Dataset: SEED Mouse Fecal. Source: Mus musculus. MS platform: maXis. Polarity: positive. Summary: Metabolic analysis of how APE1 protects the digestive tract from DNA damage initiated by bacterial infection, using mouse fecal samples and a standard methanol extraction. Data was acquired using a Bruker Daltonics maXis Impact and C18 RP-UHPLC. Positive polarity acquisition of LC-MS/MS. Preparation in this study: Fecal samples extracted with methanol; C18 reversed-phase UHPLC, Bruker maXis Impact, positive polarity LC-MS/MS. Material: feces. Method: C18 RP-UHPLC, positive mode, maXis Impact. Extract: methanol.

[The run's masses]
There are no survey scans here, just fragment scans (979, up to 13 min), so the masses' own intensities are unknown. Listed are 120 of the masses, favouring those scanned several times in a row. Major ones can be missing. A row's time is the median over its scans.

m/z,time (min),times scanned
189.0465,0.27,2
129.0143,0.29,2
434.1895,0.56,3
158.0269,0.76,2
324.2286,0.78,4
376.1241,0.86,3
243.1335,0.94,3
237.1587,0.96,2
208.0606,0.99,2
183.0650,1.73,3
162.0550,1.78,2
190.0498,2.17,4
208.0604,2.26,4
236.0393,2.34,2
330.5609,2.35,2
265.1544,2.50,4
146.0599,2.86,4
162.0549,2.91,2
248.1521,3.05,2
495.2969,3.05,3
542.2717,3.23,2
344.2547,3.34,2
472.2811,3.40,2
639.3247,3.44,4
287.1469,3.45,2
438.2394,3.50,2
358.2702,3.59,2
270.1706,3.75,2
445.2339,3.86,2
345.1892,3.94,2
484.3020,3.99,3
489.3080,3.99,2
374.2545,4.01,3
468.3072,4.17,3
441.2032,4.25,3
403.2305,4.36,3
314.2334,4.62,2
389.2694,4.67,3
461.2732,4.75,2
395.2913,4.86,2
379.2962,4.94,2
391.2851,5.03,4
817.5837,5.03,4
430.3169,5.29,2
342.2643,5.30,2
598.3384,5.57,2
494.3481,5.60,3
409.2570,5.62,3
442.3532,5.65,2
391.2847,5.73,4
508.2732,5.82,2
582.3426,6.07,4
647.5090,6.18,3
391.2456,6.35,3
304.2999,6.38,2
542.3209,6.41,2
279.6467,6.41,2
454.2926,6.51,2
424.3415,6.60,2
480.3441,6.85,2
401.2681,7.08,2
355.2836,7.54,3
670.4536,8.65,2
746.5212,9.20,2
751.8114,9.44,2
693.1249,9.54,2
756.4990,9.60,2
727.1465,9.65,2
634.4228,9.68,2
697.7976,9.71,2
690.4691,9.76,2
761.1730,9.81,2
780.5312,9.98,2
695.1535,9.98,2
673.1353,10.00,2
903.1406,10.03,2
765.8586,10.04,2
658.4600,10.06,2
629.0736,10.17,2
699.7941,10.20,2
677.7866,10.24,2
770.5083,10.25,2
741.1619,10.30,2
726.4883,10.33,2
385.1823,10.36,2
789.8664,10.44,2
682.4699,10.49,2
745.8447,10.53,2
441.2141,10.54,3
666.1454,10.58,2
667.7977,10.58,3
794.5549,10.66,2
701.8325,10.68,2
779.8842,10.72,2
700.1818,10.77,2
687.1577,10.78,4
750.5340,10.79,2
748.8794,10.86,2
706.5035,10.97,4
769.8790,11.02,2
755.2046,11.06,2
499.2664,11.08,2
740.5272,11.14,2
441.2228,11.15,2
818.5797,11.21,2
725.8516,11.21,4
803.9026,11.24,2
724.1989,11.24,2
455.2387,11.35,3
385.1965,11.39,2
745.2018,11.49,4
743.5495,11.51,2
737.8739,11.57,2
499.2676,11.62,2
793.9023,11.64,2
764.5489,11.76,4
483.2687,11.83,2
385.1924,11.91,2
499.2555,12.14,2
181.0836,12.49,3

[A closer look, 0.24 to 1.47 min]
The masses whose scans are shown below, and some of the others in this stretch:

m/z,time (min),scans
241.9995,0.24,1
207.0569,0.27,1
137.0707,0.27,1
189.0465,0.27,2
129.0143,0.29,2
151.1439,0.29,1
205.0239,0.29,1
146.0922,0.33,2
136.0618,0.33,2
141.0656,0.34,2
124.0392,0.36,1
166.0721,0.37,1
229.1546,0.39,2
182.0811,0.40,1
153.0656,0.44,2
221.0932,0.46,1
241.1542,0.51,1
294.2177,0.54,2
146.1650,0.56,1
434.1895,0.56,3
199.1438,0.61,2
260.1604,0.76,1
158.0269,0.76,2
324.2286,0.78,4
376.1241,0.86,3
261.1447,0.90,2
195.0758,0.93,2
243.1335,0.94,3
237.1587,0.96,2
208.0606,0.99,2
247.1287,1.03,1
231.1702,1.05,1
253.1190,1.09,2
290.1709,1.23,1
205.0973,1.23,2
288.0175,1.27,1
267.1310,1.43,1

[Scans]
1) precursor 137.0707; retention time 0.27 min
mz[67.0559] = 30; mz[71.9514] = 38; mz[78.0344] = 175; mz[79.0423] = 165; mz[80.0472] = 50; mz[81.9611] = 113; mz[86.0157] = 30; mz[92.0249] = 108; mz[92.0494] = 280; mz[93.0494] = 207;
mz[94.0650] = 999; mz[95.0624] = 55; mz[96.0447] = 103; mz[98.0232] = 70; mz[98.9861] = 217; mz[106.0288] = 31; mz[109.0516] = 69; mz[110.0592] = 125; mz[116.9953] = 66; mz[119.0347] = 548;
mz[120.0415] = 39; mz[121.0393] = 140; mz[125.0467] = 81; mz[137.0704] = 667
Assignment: The ion is C7H9N2O+. Class: Pyridines and derivatives.
Possible structures for C7H9N2O [M]+ (probability):
1-Methylnicotinamide, C[n+]1cccc(C(N)=O)c1, p=42%
not listed, p=58%
Peak formulas, by exact mass:
137.0704: C7H9N2O+ precursor
110.0592: C6H8NO+
96.0447: C5H6NO+
94.0650: C6H8N+
92.0494: C6H6N+
92.0249: C6H4O+•
79.0423: C5H5N+•
78.0344: C5H4N+

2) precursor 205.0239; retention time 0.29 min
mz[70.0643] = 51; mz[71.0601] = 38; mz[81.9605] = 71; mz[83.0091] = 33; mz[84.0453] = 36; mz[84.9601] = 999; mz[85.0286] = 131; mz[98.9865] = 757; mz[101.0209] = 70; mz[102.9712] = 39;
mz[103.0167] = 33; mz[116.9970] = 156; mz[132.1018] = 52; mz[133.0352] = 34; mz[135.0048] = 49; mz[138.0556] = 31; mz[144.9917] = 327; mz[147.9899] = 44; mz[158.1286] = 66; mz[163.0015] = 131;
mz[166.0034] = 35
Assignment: Probably not a sample metabolite as such: calcium adduct ion, CaC3H9N4O4+.

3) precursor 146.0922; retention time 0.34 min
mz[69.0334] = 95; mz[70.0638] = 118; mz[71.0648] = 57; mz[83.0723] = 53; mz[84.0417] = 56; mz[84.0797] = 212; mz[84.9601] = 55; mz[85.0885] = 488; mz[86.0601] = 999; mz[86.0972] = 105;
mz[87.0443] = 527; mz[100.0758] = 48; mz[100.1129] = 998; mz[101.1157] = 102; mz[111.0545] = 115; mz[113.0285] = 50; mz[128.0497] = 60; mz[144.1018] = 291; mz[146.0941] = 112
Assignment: Tentatively 4-guanidinobutanoic acid, NC(N)=NCCCC(=O)O (C5H11N3O2, [M+H]+).

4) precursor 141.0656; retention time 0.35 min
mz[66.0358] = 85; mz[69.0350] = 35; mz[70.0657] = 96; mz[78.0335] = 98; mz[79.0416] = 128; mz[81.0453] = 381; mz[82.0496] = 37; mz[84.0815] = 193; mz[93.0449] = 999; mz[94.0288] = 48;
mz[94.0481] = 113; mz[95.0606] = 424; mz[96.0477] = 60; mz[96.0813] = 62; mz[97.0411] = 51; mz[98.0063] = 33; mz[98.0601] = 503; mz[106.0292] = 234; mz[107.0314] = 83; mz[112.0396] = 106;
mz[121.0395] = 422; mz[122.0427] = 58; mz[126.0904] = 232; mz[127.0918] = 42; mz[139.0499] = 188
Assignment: Tentative composition C6H9N2O2+.
Peak formulas, by exact mass:
112.0396: C5H6NO2+
106.0292: C6H4NO+
98.0601: C5H8NO+
95.0606: C5H7N2+
94.0288: C5H4NO+
93.0449: C5H5N2+
81.0453: C4H5N2+
79.0416: C5H5N+•
78.0335: C5H4N+
70.0657: C4H8N+

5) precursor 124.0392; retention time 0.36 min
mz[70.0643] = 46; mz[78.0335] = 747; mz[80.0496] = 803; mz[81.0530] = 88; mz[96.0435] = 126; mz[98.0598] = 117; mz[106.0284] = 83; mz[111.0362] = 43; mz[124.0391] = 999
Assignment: Likely nicotinic acid, O=C(O)c1cccnc1 (C6H5NO2, [M+H]+). Class: Pyridines and derivatives.
Possible structures for C6H5NO2 [M+H]+ (probability):
nicotinic acid, O=C(O)c1cccnc1, p=88%
not listed, p=12%
Peak formulas, by exact mass:
124.0391: C6H6NO2+ precursor
106.0284: C6H4NO+
96.0435: C5H6NO+
80.0496: C5H6N+
78.0335: C5H4N+

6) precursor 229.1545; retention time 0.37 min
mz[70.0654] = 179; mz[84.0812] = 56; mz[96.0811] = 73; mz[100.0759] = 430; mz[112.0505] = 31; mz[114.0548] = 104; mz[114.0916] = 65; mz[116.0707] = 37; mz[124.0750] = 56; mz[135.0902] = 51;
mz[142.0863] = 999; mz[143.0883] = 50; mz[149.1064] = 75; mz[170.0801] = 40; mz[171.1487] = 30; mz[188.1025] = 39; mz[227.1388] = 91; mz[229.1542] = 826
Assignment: Tentatively Tmap, CC(C(=O)N1CCCC1C(=O)[O-])[N+](C)(C)C (C11H21N2O3, [M]+).
Possible structures (probability):
Tmap, CC(C(=O)N1CCCC1C(=O)[O-])[N+](C)(C)C as [M]+, p=61%
C[N+](C)(C)CCC(=O)N1CCCC1C(=O)O as [M]+ (in silico), p=3%
not listed, p=36%
Peak formulas, by exact mass:
229.1542: C11H21N2O3+ precursor
170.0801: C8H12NO3+
149.1064: C9H13N2+
142.0863: C7H12NO2+
124.0750: C7H10NO+
114.0916: C6H12NO+
114.0548: C5H8NO2+
100.0759: C5H10NO+
96.0811: C6H10N+
84.0812: C5H10N+
70.0654: C4H8N+

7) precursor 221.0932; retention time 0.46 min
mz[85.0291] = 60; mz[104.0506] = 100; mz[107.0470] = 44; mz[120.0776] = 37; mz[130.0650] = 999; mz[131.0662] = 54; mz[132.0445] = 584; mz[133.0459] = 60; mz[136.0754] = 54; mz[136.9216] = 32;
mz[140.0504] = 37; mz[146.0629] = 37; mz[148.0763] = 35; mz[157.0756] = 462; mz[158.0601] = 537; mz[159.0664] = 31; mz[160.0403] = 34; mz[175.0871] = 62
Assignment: Tentatively Oxindolylalanine, NC(CC1C(=O)Nc2ccccc21)C(=O)O (C11H12N2O3, [M+H]+).
Possible structures for C11H12N2O3 [M+H]+ (probability):
Oxindolylalanine, NC(CC1C(=O)Nc2ccccc21)C(=O)O, p=54%
2-amino-3-(3-hydroxyindol-3-yl)propanoic acid, NC(CC1(O)C=Nc2ccccc21)C(=O)O, p=3%
NC1CC2(O)C(O)c3ccccc3N2C1=O (in silico), p=3%
not listed, p=40%
Peak formulas, by exact mass:
175.0871: C10H11N2O+
158.0601: C10H8NO+
157.0756: C10H9N2+
136.0754: C8H10NO+
132.0445: C8H6NO+
130.0650: C9H8N+
104.0506: C7H6N+
85.0291: C4H5O2+

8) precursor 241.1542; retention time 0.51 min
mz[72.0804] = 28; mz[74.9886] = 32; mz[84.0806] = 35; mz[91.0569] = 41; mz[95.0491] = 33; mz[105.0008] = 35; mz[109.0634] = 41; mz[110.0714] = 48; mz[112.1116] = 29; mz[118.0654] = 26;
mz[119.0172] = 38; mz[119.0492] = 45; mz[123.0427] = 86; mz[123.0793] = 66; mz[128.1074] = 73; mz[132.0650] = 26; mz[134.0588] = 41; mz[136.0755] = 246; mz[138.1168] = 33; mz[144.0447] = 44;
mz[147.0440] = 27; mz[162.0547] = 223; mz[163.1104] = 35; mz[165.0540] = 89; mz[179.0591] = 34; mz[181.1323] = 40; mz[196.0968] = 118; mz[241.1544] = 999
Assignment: Tentative composition C12H21N2O3+.
Peak formulas, by exact mass:
241.1544: C12H21N2O3+ precursor
196.0968: C10H14NO3+
181.1323: C10H17N2O+
163.1104: C11H15O+
136.0755: C8H10NO+
132.0650: C5H10NO3+
128.1074: C7H14NO+
123.0793: C8H11O+
119.0492: C8H7O+
118.0654: C8H8N+
112.1116: C7H14N+
95.0491: C6H7O+
84.0806: C5H10N+
72.0804: C4H10N+

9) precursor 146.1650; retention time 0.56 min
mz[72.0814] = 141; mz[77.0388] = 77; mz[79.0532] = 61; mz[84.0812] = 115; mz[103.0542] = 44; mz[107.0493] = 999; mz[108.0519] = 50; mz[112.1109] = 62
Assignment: The ion is C7H20N3+. Some main peaks are unassigned, so the spectrum may be mixed.

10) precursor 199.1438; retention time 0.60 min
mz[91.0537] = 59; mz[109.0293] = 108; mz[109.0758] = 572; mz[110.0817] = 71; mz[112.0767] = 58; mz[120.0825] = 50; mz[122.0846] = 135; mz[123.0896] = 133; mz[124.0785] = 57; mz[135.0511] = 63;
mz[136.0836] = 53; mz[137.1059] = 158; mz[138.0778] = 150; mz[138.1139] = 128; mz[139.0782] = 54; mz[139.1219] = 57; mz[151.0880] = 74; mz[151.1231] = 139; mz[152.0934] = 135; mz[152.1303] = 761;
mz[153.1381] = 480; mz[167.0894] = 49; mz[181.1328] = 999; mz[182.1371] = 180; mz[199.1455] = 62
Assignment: The ion is C10H19N2O2+. Class: Azoles.
Peak formulas, by exact mass:
199.1455: C10H19N2O2+ precursor
181.1328: C10H17N2O+
153.1381: C9H17N2+
152.0934: C8H12N2O+•
151.1231: C9H15N2+
139.1219: C8H15N2+
138.0778: C7H10N2O+•
122.0846: C7H10N2+•
112.0767: C6H10NO+
109.0758: C6H9N2+
109.0293: C6H5O2+
91.0537: C7H7+

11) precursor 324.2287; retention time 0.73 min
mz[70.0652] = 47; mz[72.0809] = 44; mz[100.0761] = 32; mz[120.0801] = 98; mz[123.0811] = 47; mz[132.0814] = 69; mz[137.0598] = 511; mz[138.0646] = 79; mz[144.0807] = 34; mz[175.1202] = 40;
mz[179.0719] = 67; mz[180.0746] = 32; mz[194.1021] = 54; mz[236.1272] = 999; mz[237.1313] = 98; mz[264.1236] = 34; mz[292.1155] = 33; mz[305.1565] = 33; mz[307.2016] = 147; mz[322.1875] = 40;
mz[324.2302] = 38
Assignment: Likely formula C17H29N3O3 ([M+H]+, ion C17H30N3O3+).
Possible structures for C17H29N3O3 [M+H]+ (probability):
COc1cc(CCC(=O)NCCCNCCCCN)ccc1O (in silico), p=7%
COc1ccc(CCC(=O)NCCCNCCCCN)cc1O (in silico), p=4%
COc1cc(CCC(=O)NCCCCNCCCN)ccc1O (in silico), p=3%
not listed, p=86%
Peak formulas, by exact mass:
324.2302: C17H30N3O3+ precursor
307.2016: C17H27N2O3+
236.1272: C13H18NO3+
137.0598: C8H9O2+
132.0814: C9H10N+
123.0811: C8H11O+
120.0801: C8H10N+
72.0809: C4H10N+
70.0652: C4H8N+

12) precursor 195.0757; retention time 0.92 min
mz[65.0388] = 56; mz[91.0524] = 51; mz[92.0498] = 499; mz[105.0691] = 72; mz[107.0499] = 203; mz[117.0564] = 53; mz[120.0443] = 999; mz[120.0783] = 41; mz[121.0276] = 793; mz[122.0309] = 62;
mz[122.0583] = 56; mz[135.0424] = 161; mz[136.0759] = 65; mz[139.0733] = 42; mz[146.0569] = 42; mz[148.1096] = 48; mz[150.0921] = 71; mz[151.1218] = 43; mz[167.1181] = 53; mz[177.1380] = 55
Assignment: Likely 4-Aminohippuric acid, Nc1ccc(C(=O)NCC(=O)O)cc1 (C9H10N2O3, [M+H]+). Class: Benzene and substituted derivatives.
Possible structures for C9H10N2O3 [M+H]+ (probability):
4-Aminohippuric acid, Nc1ccc(C(=O)NCC(=O)O)cc1, p=79%
not listed, p=21%
Peak formulas, by exact mass:
136.0759: C8H10NO+
121.0276: C7H5O2+
120.0443: C7H6NO+ from *C(=O)c1ccc(N)cc1
107.0499: C7H7O+
105.0691: C8H9+
92.0498: C6H6N+ from *c1ccc(N)cc1
65.0388: C5H5+

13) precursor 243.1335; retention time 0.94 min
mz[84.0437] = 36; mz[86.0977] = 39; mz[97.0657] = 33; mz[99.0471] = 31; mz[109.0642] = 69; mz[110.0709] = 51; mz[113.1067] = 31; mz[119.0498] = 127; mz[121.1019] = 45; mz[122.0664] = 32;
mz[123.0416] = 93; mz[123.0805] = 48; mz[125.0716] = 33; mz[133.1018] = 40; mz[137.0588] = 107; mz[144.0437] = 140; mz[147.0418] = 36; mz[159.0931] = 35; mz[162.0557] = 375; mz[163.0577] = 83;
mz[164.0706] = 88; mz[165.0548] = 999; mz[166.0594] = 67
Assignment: The ion is C11H19N2O4+.
Peak formulas, by exact mass:
165.0548: C9H9O3+
164.0706: C9H10NO2+
162.0557: C9H8NO2+
144.0437: C9H6NO+
137.0588: C8H9O2+
133.1018: C10H13+
123.0805: C8H11O+
121.1019: C9H13+
119.0498: C8H7O+
109.0642: C7H9O+

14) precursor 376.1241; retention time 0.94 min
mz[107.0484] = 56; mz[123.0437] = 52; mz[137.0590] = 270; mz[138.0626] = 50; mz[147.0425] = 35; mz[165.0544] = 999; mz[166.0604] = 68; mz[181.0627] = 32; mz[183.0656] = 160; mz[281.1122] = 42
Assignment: Likely formula C15H18O10 ([M+NH4]+, ion C15H22NO10+). Class: Organooxygen compounds.
Possible structures for C15H18O10 [M+NH4]+ (probability):
O=C(CCc1cc(O)cc(O)c1)OC1OC(C(=O)O)C(O)C(O)C1O (in silico), p=10%
not listed, p=90%
Peak formulas, by exact mass:
183.0656: C9H11O4+
165.0544: C9H9O3+
137.0590: C8H9O2+
107.0484: C7H7O+

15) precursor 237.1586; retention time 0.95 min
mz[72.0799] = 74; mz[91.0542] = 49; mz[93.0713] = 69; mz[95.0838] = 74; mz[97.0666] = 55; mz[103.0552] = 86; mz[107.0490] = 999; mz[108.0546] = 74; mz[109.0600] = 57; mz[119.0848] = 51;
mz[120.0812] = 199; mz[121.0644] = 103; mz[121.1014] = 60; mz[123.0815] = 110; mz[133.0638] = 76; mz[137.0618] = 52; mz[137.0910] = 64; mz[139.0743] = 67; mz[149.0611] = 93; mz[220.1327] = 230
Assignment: Likely N-(4-aminobutyl)-3-(4-hydroxyphenyl)propanimidic acid, NCCCCNC(=O)CCc1ccc(O)cc1 (C13H20N2O2, [M+H]+).
Possible structures for C13H20N2O2 [M+H]+ (probability):
N-(4-aminobutyl)-3-(4-hydroxyphenyl)propanimidic acid, NCCCCNC(=O)CCc1ccc(O)cc1, p=71%
not listed, p=29%
Peak formulas, by exact mass:
220.1327: C13H18NO2+
139.0743: C8H11O2+
133.0638: C9H9O+
123.0815: C8H11O+ from *CCc1ccc(O)cc1
121.1014: C9H13+
121.0644: C8H9O+ from *CCc1ccc(O)cc1
120.0812: C8H10N+
119.0848: C9H11+
107.0490: C7H7O+ hydroxybenzyl
103.0552: C8H7+
91.0542: C7H7+ benzyl/tropylium
72.0799: C4H10N+ from *CCCCN

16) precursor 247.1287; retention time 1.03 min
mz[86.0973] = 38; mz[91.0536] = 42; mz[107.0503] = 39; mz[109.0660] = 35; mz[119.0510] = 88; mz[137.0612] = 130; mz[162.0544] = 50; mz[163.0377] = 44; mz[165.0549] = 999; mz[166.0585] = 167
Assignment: Tentative composition C10H19N2O5+. This scan alone may not settle the call.
Possible structures for C10H18N2O5 [M+H]+ (probability):
aspartylleucine, CC(C)CC(NC(=O)C(N)CC(=O)O)C(=O)O, p=14%
Asp-Ile, CCC(C)C(NC(=O)C(N)CC(=O)O)C(=O)O, p=5%
2-[(2-amino-3-carboxypropanoyl)amino]hexanoic acid, CCCCC(NC(=O)C(N)CC(=O)O)C(=O)O, p=3%
Leu-Asp, CC(C)CC(N)C(=O)NC(CC(=O)O)C(=O)O, p=3%
not listed, p=75%
Peak formulas, by exact mass:
165.0549: C9H9O3+
162.0544: C9H8NO2+
91.0536: C7H7+

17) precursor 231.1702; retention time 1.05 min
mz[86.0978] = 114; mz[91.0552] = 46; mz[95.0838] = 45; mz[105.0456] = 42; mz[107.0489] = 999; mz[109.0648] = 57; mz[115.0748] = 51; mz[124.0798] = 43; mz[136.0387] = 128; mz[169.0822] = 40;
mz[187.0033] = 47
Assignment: Likely formula C11H22N2O3 ([M+H]+, ion C11H23N2O3+). Class: Carboxylic acids and derivatives. This scan alone may not settle the call.
Possible structures for C11H22N2O3 [M+H]+ (probability):
H-Ile-Val-OH, CCC(C)C(N)C(=O)NC(C(=O)O)C(C)C, p=11%
2-[(2-amino-3-methylpentanoyl)amino]pentanoic acid, CCCC(NC(=O)C(N)C(C)CC)C(=O)O (in silico), p=5%
Leucylvaline, CC(C)CC(N)C(=O)NC(C(=O)O)C(C)C, p=3%
not listed, p=81%
Peak formulas, by exact mass:
115.0748: C6H11O2+
109.0648: C7H9O+
107.0489: C7H7O+
105.0456: C6H5N2+
91.0552: C7H7+

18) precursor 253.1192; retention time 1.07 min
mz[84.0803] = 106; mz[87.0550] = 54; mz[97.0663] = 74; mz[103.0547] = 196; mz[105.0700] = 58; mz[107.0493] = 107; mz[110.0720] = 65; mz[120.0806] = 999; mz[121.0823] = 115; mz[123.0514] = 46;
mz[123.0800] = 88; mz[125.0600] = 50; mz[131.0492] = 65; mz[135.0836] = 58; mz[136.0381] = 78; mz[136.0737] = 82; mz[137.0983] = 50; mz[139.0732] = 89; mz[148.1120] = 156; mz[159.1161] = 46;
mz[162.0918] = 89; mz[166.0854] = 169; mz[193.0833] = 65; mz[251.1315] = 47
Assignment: [M+H]+ of C12H16N2O4; a weak lead is Ser-phe, NC(CO)C(=O)NC(Cc1ccccc1)C(=O)O or something close to it. Class: Carboxylic acids and derivatives.
Possible structures for C12H16N2O4 [M+H]+ (probability):
Ser-phe, NC(CO)C(=O)NC(Cc1ccccc1)C(=O)O, p=38%
H-Phe-Ser-OH, NC(Cc1ccccc1)C(=O)NC(CO)C(=O)O, p=3%
not listed, p=59%
Peak formulas, by exact mass:
166.0854: C9H12NO2+
162.0918: C10H12NO+
148.1120: C10H14N+
136.0381: C7H6NO2+
131.0492: C9H7O+
125.0600: C7H9O2+
123.0800: C8H11O+
120.0806: C8H10N+
107.0493: C7H7O+
105.0700: C8H9+
103.0547: C8H7+
87.0550: C3H7N2O+
84.0803: C5H10N+

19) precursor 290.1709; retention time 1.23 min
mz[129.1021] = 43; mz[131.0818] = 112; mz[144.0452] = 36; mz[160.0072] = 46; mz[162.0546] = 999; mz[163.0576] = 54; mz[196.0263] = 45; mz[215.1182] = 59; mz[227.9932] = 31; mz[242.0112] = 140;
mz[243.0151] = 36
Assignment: Likely formula C12H23N3O5 ([M+H]+, ion C12H24N3O5+).
Possible structures for C12H23N3O5 [M+H]+ (probability):
Ser-Ala-Ile, CCC(C)C(NC(=O)C(C)NC(=O)C(N)CO)C(=O)O, p=6%
Ser-Ala-Leu, CC(C)CC(NC(=O)C(C)NC(=O)C(N)CO)C(=O)O, p=5%
not listed, p=89%
Peak formulas, by exact mass:
162.0546: C9H8NO2+
131.0818: C5H11N2O2+
129.1021: C6H13N2O+

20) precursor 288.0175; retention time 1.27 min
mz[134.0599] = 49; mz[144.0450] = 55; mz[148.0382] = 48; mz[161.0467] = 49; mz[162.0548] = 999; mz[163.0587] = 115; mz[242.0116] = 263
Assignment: Likely formula C10H9NO7S ([M+H]+, ion C10H10NO7S+).
Possible structures for C10H9NO7S [M+H]+ (probability):
O=C(O)CC1C(=O)Nc2ccc(OS(=O)(=O)O)cc21 (in silico), p=17%
not listed, p=83%
Peak formulas, by exact mass:
242.0116: C9H8NO5S+
162.0548: C9H8NO2+
148.0382: C8H6NO2+
144.0450: C9H6NO+
134.0599: C8H8NO+

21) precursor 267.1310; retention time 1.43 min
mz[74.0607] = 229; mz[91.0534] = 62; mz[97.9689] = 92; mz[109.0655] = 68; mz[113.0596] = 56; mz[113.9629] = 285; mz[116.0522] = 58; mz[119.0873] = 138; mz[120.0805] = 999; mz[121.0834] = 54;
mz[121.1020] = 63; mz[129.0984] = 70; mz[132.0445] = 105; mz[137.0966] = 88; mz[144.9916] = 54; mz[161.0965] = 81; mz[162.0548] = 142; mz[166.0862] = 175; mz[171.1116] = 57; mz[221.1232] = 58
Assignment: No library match. Formula: undetermined. Low-mass fragments fit 137.0966 C9H13O+, 109.0655 C7H9O+, 74.0607 C3H8NO+.

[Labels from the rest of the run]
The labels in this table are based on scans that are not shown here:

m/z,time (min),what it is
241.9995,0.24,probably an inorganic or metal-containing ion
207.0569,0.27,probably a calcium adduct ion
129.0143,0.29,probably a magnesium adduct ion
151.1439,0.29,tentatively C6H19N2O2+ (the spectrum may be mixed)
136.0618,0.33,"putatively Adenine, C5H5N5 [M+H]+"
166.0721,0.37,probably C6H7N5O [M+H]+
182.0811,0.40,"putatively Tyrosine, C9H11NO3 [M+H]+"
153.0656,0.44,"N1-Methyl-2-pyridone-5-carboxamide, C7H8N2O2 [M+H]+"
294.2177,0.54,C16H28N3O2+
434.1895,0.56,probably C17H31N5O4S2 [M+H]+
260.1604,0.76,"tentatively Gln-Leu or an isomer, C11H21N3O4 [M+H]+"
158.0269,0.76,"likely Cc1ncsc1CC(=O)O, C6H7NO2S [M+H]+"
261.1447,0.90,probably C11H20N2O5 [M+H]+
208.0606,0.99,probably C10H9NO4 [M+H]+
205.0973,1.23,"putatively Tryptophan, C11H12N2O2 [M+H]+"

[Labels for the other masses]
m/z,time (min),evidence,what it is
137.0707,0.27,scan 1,C7H9N2O+
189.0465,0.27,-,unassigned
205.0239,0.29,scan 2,probably a calcium adduct ion
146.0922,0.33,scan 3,"tentatively 4-guanidinobutanoic acid, C5H11N3O2 [M+H]+"
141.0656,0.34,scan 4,tentatively C6H9N2O2+
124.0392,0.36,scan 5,"likely nicotinic acid, C6H5NO2 [M+H]+"
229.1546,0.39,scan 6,"tentatively Tmap, C11H21N2O3 [M]+"
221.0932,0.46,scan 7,"tentatively Oxindolylalanine, C11H12N2O3 [M+H]+"
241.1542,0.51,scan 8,tentatively C12H21N2O3+
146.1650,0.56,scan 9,probably C7H20N3+ (the spectrum may be mixed)
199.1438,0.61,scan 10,C10H19N2O2+
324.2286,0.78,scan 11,probably C17H29N3O3 [M+H]+
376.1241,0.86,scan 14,probably C15H18O10 [M+NH4]+
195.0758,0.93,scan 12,"likely 4-Aminohippuric acid, C9H10N2O3 [M+H]+"
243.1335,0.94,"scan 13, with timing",probably [M+H-H2O]+ of the molecule that gives 261.1447 (C11H20N2O5)
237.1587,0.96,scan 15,"likely N-(4-aminobutyl)-3-(4-hydroxyphenyl)propanimidic acid, C13H20N2O2 [M+H]+"
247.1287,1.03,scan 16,tentatively C10H19N2O5+
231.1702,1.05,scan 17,probably C11H22N2O3 [M+H]+
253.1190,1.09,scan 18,"tentatively Ser-phe or an isomer, C12H16N2O4 [M+H]+"
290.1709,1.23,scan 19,probably C12H23N3O5 [M+H]+
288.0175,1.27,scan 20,probably C10H9NO7S [M+H]+
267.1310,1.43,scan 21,unassigned

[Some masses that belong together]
- At 0.90 min, 2 masses probably come from one molecule, C11H20N2O5: 261.1447 [M+H]+ and 243.1335 [M+H-H2O]+.